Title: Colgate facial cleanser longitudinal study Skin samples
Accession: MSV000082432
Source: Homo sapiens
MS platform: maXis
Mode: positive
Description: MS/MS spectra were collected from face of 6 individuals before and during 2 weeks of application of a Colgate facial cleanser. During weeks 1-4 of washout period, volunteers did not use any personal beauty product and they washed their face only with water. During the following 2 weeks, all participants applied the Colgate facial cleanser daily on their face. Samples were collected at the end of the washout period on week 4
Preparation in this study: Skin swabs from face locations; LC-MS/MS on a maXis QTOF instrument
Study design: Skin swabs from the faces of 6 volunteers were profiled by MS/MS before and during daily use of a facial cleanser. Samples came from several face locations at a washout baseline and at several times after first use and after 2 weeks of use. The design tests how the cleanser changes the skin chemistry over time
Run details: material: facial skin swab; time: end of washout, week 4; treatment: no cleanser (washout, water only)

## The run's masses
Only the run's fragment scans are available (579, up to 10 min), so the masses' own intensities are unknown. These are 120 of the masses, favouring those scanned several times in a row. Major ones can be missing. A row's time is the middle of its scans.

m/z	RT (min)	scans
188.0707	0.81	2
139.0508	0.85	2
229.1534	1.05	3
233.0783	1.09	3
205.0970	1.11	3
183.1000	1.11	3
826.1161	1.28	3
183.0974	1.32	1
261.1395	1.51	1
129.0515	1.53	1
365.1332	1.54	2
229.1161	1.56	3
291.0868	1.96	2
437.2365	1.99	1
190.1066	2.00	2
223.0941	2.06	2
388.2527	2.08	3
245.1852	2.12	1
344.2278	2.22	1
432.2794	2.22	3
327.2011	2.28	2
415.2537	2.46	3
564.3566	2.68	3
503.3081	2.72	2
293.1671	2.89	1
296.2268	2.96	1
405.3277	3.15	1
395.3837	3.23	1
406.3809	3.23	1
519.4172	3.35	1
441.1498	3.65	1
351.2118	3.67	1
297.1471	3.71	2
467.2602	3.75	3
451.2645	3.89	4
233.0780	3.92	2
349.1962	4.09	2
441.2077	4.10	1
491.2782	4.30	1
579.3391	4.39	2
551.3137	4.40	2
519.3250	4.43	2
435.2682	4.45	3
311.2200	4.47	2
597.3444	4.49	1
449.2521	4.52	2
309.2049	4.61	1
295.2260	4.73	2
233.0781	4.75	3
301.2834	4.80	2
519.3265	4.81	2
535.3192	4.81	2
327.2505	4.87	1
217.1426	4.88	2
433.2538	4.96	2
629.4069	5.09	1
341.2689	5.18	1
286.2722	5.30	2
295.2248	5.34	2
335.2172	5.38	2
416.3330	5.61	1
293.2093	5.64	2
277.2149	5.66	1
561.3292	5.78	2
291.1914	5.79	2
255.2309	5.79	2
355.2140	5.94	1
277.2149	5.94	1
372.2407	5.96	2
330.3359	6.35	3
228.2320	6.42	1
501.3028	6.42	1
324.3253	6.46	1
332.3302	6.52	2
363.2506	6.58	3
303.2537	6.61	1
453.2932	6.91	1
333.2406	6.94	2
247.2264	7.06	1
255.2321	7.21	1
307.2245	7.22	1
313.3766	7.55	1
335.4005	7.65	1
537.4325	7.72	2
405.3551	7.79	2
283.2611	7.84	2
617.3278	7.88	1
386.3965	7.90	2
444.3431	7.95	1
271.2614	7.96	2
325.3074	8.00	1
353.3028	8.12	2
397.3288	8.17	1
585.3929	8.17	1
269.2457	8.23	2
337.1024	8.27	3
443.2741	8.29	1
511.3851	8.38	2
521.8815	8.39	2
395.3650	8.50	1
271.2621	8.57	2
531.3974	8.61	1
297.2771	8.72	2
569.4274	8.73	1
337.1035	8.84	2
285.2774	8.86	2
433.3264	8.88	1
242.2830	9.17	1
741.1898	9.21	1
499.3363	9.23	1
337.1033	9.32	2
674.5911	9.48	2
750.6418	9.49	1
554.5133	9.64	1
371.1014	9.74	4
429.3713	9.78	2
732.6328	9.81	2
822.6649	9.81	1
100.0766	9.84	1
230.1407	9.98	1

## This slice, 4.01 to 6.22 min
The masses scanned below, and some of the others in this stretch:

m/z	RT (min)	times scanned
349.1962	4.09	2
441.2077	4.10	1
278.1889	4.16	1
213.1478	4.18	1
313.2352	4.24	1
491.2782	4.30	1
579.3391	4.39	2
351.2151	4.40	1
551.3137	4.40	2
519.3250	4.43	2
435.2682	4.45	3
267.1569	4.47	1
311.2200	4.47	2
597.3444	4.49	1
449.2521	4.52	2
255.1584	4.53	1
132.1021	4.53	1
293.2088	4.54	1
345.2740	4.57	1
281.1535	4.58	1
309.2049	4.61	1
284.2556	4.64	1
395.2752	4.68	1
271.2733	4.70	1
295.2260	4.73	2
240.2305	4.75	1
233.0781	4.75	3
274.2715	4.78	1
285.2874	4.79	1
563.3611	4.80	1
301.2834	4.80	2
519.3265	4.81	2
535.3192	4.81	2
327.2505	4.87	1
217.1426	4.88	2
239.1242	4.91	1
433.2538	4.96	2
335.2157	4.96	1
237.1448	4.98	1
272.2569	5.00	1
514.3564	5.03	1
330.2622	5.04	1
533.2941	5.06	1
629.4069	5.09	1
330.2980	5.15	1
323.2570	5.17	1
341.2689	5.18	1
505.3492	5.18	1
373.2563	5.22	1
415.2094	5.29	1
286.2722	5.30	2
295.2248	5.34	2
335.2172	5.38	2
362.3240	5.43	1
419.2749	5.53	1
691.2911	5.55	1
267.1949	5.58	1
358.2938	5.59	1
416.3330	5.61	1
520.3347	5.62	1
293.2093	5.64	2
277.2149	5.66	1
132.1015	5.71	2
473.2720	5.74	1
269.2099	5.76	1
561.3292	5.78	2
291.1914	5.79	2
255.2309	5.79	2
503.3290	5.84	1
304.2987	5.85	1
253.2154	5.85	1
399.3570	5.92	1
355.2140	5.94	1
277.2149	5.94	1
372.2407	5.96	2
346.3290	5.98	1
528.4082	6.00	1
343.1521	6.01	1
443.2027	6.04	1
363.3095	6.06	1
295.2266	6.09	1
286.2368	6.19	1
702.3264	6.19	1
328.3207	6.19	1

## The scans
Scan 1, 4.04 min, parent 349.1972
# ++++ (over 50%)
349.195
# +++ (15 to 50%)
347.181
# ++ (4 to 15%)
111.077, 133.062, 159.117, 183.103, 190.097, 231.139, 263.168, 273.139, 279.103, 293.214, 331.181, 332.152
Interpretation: By mass alone: 159.117 C12H15+. No formula scored well. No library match.

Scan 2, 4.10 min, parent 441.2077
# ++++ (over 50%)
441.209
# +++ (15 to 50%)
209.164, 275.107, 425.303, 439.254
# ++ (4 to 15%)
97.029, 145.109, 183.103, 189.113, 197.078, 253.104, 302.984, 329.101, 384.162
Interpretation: The ion is C20H34NaO9+. Another ion of the same compound would help confirm this.

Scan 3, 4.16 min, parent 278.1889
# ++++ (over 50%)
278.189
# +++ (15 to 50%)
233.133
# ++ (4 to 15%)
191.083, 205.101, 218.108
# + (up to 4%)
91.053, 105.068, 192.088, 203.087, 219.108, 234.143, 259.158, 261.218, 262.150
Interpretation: Losses from the precursor: C2H7N to 233.133. The ion is C20H24N+. This scan alone may not settle the call. Confidence 0.96.

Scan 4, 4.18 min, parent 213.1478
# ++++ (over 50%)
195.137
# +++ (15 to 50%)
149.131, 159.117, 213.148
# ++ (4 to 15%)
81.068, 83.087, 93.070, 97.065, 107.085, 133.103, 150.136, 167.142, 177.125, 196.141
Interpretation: Losses from the precursor: H2O to 195.137, 3 H2O to 159.117, CH2O2 + H2O to 149.131. Likely formula C12H20O3 ([M+H]+, ion C12H21O3+). This scan alone may not settle the call. Confidence 0.73.

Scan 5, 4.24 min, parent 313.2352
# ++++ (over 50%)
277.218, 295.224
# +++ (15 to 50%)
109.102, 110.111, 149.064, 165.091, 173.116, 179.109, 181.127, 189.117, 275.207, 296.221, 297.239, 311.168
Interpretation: Losses from the precursor: H2O to 295.224. Assigned ions: 295.224 C18H31O3+, 173.116 C9H17O3+, 165.091 C10H13O2+, 109.102 C8H13+. Best ion formula, uncertain: C18H33O4+. Some main peaks are unassigned, so the spectrum may be mixed.

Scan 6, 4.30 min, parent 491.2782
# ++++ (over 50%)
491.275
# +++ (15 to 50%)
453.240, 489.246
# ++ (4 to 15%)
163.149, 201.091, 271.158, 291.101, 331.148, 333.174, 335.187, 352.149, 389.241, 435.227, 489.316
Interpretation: By mass alone: 163.149 C12H19+. No formula scored well. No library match.

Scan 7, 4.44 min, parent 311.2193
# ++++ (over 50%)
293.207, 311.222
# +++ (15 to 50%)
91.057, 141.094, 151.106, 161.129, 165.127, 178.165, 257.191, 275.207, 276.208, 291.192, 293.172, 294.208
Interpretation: Losses from the precursor: H2O to 293.207. Best ion formula, uncertain: C18H31O4+. This scan alone may not settle the call.

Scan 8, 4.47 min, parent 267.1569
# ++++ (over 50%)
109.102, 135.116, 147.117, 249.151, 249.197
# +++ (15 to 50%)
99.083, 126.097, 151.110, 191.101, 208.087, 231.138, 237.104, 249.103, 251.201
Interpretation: Losses from the precursor: C5H8O4 to 135.116. By mass alone: 135.116 C10H15+, 109.102 C8H13+. No formula scored well. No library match.

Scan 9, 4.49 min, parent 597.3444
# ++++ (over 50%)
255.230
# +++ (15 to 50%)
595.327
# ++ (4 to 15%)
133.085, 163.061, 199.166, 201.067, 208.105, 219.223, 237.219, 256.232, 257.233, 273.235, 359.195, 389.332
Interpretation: Best ion formula, uncertain: C28H53O13+. This scan alone may not settle the call. Confidence 0.90.
Structure candidates for C28H52O13 [M+H]+, most likely first:
COC(=O)CCCCCCCCCCCCCCOC1OC(CO)C(OC2OC(CO)C(O)C(O)C2O)C(O)C1O 0.11
CC(CCCCCCCCCCCCCC(=O)O)OC1OC(CO)C(O)C(O)C1OC1OC(CO)C(O)C(O)C1O 0.09
COC(=O)CCCCCCCCCCCCCCOC1OC(COC2OC(CO)C(O)C(O)C2O)C(O)C(O)C1O 0.08
O=C(O)CCCCCCCCCCCCCCCOC1OC(CO)C(O)C(O)C1OC1OC(CO)C(O)C(O)C1O 0.05
CCCCCCCC(O)C(CCCCCC)C(=O)OCC1OC(OC2OC(CO)C(O)C(O)C2O)C(O)C(O)C1O 0.04
something else 0.63

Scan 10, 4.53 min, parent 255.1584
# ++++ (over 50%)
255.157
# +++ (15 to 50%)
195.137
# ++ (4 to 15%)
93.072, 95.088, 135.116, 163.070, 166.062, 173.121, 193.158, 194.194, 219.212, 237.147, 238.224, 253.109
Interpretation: Losses from the precursor: H2O to 237.147, C2H4O2 to 195.137. Best ion formula, uncertain: C14H23O4+. Confidence 0.64.

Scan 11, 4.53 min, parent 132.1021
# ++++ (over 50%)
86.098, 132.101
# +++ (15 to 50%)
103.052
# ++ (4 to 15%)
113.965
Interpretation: The ion is C6H14NO2+.

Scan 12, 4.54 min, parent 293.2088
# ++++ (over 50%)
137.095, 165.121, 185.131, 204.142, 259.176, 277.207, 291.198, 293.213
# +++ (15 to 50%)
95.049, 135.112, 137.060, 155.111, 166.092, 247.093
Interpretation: Best ion formula, uncertain: C18H29O3+. This scan alone may not settle the call. Some main peaks are unassigned, so the spectrum may be mixed.

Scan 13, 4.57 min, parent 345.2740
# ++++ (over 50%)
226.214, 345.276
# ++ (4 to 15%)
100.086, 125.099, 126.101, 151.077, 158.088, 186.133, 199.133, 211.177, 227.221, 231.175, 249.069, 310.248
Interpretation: Best ion formula, uncertain: C18H37N2O4+. This scan alone may not settle the call.

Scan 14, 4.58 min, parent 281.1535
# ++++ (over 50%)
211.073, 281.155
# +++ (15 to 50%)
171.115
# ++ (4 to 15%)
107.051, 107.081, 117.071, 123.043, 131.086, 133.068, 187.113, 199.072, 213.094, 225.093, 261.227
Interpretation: Losses from the precursor: C4H8 to 225.093. Assigned product ions: 187.113 C13H15O+, 131.086 C10H11+, 123.043 C7H7O2+, 117.071 C9H9+. Best ion formula, uncertain: C19H21O2+.

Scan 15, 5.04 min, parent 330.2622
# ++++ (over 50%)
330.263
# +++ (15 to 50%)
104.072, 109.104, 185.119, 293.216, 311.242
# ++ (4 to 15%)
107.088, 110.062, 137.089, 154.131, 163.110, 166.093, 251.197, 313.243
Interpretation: Best ion formula, uncertain: C18H36NO4+. Some main peaks are unassigned, so the spectrum may be mixed.

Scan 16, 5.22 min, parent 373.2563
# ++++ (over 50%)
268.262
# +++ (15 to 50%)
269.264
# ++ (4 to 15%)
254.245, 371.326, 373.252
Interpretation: Best ion formula, uncertain: C18H38NaO6+. Another ion of the same compound would help confirm this.

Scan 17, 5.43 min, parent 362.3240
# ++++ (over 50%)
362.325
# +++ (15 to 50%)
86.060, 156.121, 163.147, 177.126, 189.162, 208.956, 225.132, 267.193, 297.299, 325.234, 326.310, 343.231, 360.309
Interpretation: Best ion formula, uncertain: C20H44NO4+. This scan alone may not settle the call.

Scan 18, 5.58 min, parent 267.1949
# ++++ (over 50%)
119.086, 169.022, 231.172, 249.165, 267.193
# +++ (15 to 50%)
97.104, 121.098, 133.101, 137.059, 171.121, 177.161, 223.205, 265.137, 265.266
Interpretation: Losses from the precursor: CO2 to 223.205. Best ion formula, uncertain: C16H27O3+.

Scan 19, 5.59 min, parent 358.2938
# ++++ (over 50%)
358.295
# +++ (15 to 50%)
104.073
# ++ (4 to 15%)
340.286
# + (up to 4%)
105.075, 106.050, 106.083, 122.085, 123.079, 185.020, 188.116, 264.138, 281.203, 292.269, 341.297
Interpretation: The ion is C20H40NO4+. This scan alone may not settle the call.

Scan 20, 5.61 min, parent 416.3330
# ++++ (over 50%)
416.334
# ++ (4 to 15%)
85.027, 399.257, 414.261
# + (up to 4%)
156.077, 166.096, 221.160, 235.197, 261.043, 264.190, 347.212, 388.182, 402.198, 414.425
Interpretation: Best ion formula, uncertain: C23H46NO5+. This scan alone may not settle the call.

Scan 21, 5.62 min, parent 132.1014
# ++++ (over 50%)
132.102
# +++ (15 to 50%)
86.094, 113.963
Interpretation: Best ion formula, uncertain: C6H14NO2+. This scan alone may not settle the call.

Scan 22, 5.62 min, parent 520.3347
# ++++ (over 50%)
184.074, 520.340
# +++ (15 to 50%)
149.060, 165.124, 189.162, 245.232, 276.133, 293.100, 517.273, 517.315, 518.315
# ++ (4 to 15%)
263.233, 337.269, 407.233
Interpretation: Tentatively the lipid LPC 18:2 (C26H50NO7P, [M+H]+). This scan alone may not settle the call. Confidence 0.53.

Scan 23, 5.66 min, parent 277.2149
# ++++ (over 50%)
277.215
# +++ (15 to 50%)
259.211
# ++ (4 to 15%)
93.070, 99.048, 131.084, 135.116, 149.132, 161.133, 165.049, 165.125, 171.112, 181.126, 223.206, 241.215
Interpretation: The ion is C18H29O2+. This scan alone may not settle the call.

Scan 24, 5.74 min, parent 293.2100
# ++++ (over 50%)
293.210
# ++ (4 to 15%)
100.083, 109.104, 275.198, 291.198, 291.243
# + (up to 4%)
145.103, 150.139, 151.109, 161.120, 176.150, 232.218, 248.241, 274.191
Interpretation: Losses from the precursor: H2O to 275.198. The ion is C18H29O3+. This scan alone may not settle the call.

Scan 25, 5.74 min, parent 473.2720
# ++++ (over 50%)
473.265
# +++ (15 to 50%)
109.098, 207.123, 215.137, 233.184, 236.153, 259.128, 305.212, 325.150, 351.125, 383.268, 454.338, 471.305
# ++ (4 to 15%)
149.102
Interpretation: No formula scored well. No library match.

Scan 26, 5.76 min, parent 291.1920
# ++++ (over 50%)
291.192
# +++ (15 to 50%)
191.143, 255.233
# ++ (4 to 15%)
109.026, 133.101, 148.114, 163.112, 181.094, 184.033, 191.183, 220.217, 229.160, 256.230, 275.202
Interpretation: Best ion formula, uncertain: C16H28NaO3+. Another ion of the same compound would help confirm this.

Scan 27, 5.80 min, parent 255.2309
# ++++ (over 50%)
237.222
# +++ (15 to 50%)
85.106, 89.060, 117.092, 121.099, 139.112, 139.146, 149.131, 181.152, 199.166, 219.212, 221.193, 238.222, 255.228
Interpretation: Losses from the precursor: H2O to 237.222. Likely formula C16H30O2 ([M+H]+, ion C16H31O2+). Some main peaks are unassigned, so the spectrum may be mixed.

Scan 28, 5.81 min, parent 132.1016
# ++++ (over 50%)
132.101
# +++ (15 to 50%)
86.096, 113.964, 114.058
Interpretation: Losses from the precursor: CH2O2 to 86.096. Likely formula C6H13NO2 ([M+H]+, ion C6H14NO2+).

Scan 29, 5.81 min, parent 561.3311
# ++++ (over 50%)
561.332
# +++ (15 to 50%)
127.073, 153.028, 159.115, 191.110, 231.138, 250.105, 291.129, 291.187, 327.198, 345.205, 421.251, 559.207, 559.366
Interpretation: The ion is C25H53O11S+. This scan alone may not settle the call. Some main peaks are unassigned, so the spectrum may be mixed.

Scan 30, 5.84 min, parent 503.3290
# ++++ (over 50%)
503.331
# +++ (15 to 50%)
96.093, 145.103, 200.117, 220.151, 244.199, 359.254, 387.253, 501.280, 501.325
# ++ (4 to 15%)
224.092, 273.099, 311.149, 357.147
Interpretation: Best ion formula, uncertain: C28H48NaO6+. This scan alone may not settle the call.

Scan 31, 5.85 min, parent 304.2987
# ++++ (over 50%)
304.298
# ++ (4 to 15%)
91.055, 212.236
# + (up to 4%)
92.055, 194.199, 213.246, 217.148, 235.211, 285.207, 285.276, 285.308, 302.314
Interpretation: [M]+ of C21H38N: Benzododecinium, CCCCCCCCCCCC[N+](C)(C)Cc1ccccc1, or an isomer much like it. Confidence 0.93. Class: Benzene and substituted derivatives.

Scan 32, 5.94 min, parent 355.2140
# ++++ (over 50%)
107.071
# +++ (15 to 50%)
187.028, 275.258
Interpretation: Losses from the precursor: SO3 to 275.258. [M+H]+ of C16H34O6S; probably 2-(2-dodecoxyethoxy)ethyl hydrogen sulfate, CCCCCCCCCCCCOCCOCCOS(=O)(=O)O or a near isomer. Confidence 0.76. Class: Organic sulfuric acids and derivatives.

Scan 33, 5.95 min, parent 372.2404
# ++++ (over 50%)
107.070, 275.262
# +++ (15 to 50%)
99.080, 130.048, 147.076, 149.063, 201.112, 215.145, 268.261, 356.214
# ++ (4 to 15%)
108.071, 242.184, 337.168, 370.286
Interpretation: Comes out with scan 32, and the two masses fit one molecule, C16H34O6S, as [M+H]+ there and [M+NH4]+ here. That would make the ion C16H38NO6S+.

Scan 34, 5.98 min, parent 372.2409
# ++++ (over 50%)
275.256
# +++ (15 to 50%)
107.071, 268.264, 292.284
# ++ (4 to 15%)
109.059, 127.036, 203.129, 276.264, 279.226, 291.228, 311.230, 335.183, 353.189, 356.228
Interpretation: Appears at about the same time as scan 32, and the two masses fit one molecule, C16H34O6S, as [M+H]+ there and [M+NH4]+ here. The ion is then C16H38NO6S+.

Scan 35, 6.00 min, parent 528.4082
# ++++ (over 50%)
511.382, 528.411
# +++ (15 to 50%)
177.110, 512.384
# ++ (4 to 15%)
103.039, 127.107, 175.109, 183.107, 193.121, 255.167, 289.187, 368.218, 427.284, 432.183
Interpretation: Losses from the precursor: NH3 to 511.382. Best ion formula, uncertain: C26H58NO9+. Another ion of the same compound would help confirm this.

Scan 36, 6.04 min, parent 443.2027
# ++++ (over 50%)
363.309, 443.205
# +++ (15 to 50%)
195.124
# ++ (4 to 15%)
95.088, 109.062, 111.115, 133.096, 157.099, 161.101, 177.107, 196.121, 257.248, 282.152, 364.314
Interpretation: By mass alone: 133.096 C5H13N2O2+, 111.115 C8H15+. No formula scored well. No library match.

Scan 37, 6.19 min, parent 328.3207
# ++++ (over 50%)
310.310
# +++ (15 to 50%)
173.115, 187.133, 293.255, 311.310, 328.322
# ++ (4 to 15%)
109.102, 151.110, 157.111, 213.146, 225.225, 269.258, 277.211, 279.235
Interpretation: The ion is C20H42NO2+. Confidence 0.98.

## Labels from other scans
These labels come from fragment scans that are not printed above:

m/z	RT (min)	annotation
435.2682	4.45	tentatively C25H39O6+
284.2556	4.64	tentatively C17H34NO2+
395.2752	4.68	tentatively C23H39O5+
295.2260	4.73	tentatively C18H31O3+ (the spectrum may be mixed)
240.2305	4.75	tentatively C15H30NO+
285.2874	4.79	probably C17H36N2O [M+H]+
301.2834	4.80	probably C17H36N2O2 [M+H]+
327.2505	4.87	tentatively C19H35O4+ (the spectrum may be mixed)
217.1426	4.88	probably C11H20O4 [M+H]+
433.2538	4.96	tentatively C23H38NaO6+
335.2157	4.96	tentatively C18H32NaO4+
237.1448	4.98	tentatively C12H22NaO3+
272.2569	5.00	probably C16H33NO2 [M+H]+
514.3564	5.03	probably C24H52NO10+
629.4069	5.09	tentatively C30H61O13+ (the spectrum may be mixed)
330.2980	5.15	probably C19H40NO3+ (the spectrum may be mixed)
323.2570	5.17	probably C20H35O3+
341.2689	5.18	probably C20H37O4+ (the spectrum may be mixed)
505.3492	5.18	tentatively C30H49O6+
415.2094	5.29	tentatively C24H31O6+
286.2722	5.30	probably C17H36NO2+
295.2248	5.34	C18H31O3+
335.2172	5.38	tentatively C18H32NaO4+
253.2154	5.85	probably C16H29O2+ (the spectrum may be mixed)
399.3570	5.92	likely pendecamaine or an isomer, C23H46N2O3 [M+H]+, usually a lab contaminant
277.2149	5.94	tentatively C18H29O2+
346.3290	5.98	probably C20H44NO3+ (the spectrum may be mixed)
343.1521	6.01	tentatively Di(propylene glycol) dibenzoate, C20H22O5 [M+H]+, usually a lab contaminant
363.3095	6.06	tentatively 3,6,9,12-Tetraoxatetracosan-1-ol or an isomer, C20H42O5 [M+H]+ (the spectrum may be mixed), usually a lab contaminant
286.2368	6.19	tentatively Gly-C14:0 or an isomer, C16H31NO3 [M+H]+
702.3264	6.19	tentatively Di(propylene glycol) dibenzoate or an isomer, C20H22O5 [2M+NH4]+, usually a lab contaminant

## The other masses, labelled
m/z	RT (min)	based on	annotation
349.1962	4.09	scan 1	unlabelled
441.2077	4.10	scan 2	probably C20H34NaO9+
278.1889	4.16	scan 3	probably C20H24N+
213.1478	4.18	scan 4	probably C12H20O3 [M+H]+
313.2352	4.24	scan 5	tentatively C18H33O4+ (the spectrum may be mixed)
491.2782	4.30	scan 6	unlabelled
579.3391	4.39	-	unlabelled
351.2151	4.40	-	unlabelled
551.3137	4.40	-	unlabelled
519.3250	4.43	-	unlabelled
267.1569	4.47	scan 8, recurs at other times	unlabelled (perhaps background, or a peak's tail)
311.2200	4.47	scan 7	tentatively C18H31O4+
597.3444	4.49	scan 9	tentatively C28H53O13+
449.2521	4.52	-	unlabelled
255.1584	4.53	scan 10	tentatively C14H23O4+
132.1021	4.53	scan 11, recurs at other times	probably C6H14NO2+ (perhaps background, or a peak's tail)
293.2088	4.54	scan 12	tentatively C18H29O3+ (the spectrum may be mixed)
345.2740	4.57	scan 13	tentatively C18H37N2O4+
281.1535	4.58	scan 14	tentatively C19H21O2+
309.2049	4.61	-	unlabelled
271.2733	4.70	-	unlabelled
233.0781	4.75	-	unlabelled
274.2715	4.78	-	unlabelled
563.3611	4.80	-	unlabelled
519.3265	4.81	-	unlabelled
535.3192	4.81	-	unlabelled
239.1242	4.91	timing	probably [M+Na]+ of the molecule that gives 217.1426 (C11H20O4)
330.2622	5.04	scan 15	tentatively C18H36NO4+ (the spectrum may be mixed)
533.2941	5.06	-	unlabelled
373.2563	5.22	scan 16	tentatively C18H38NaO6+
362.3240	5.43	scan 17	tentatively C20H44NO4+
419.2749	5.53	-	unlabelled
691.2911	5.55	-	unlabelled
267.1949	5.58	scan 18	tentatively C16H27O3+
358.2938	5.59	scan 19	probably C20H40NO4+
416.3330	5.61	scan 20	tentatively C23H46NO5+
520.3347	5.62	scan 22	tentatively LPC 18:2, C26H50NO7P [M+H]+
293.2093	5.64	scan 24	probably C18H29O3+
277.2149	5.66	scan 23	probably C18H29O2+
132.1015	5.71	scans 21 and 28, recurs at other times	probably C6H13NO2 [M+H]+ (perhaps background, or a peak's tail)
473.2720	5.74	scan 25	unlabelled
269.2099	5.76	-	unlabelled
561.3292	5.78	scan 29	probably C25H53O11S+ (the spectrum may be mixed)
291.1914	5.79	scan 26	tentatively C16H28NaO3+
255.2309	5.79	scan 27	probably C16H30O2 [M+H]+ (the spectrum may be mixed)
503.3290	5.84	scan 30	tentatively C28H48NaO6+
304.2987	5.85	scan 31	Benzododecinium or an isomer, C21H38N [M]+, usually a lab contaminant
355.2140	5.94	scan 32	likely 2-(2-dodecoxyethoxy)ethyl hydrogen sulfate or an isomer, C16H34O6S [M+H]+, usually a lab contaminant
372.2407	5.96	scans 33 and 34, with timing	probably [M+NH4]+ of the molecule that gives 355.2140 (likely 2-(2-dodecoxyethoxy)ethyl hydrogen sulfate or an isomer), usually a lab contaminant
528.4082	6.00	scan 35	tentatively C26H58NO9+
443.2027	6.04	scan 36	unlabelled
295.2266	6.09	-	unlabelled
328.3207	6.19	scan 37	C20H42NO2+

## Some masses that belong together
- At 4.88 min, 2 masses probably come from one molecule, C11H20O4: 217.1426 [M+H]+ and 239.1242 [M+Na]+.
- At 5.94 min, 2 masses probably come from one molecule, likely 2-(2-dodecoxyethoxy)ethyl hydrogen sulfate or an isomer (C16H34O6S), usually a lab contaminant: 355.2140 [M+H]+ and 372.2407 [M+NH4]+.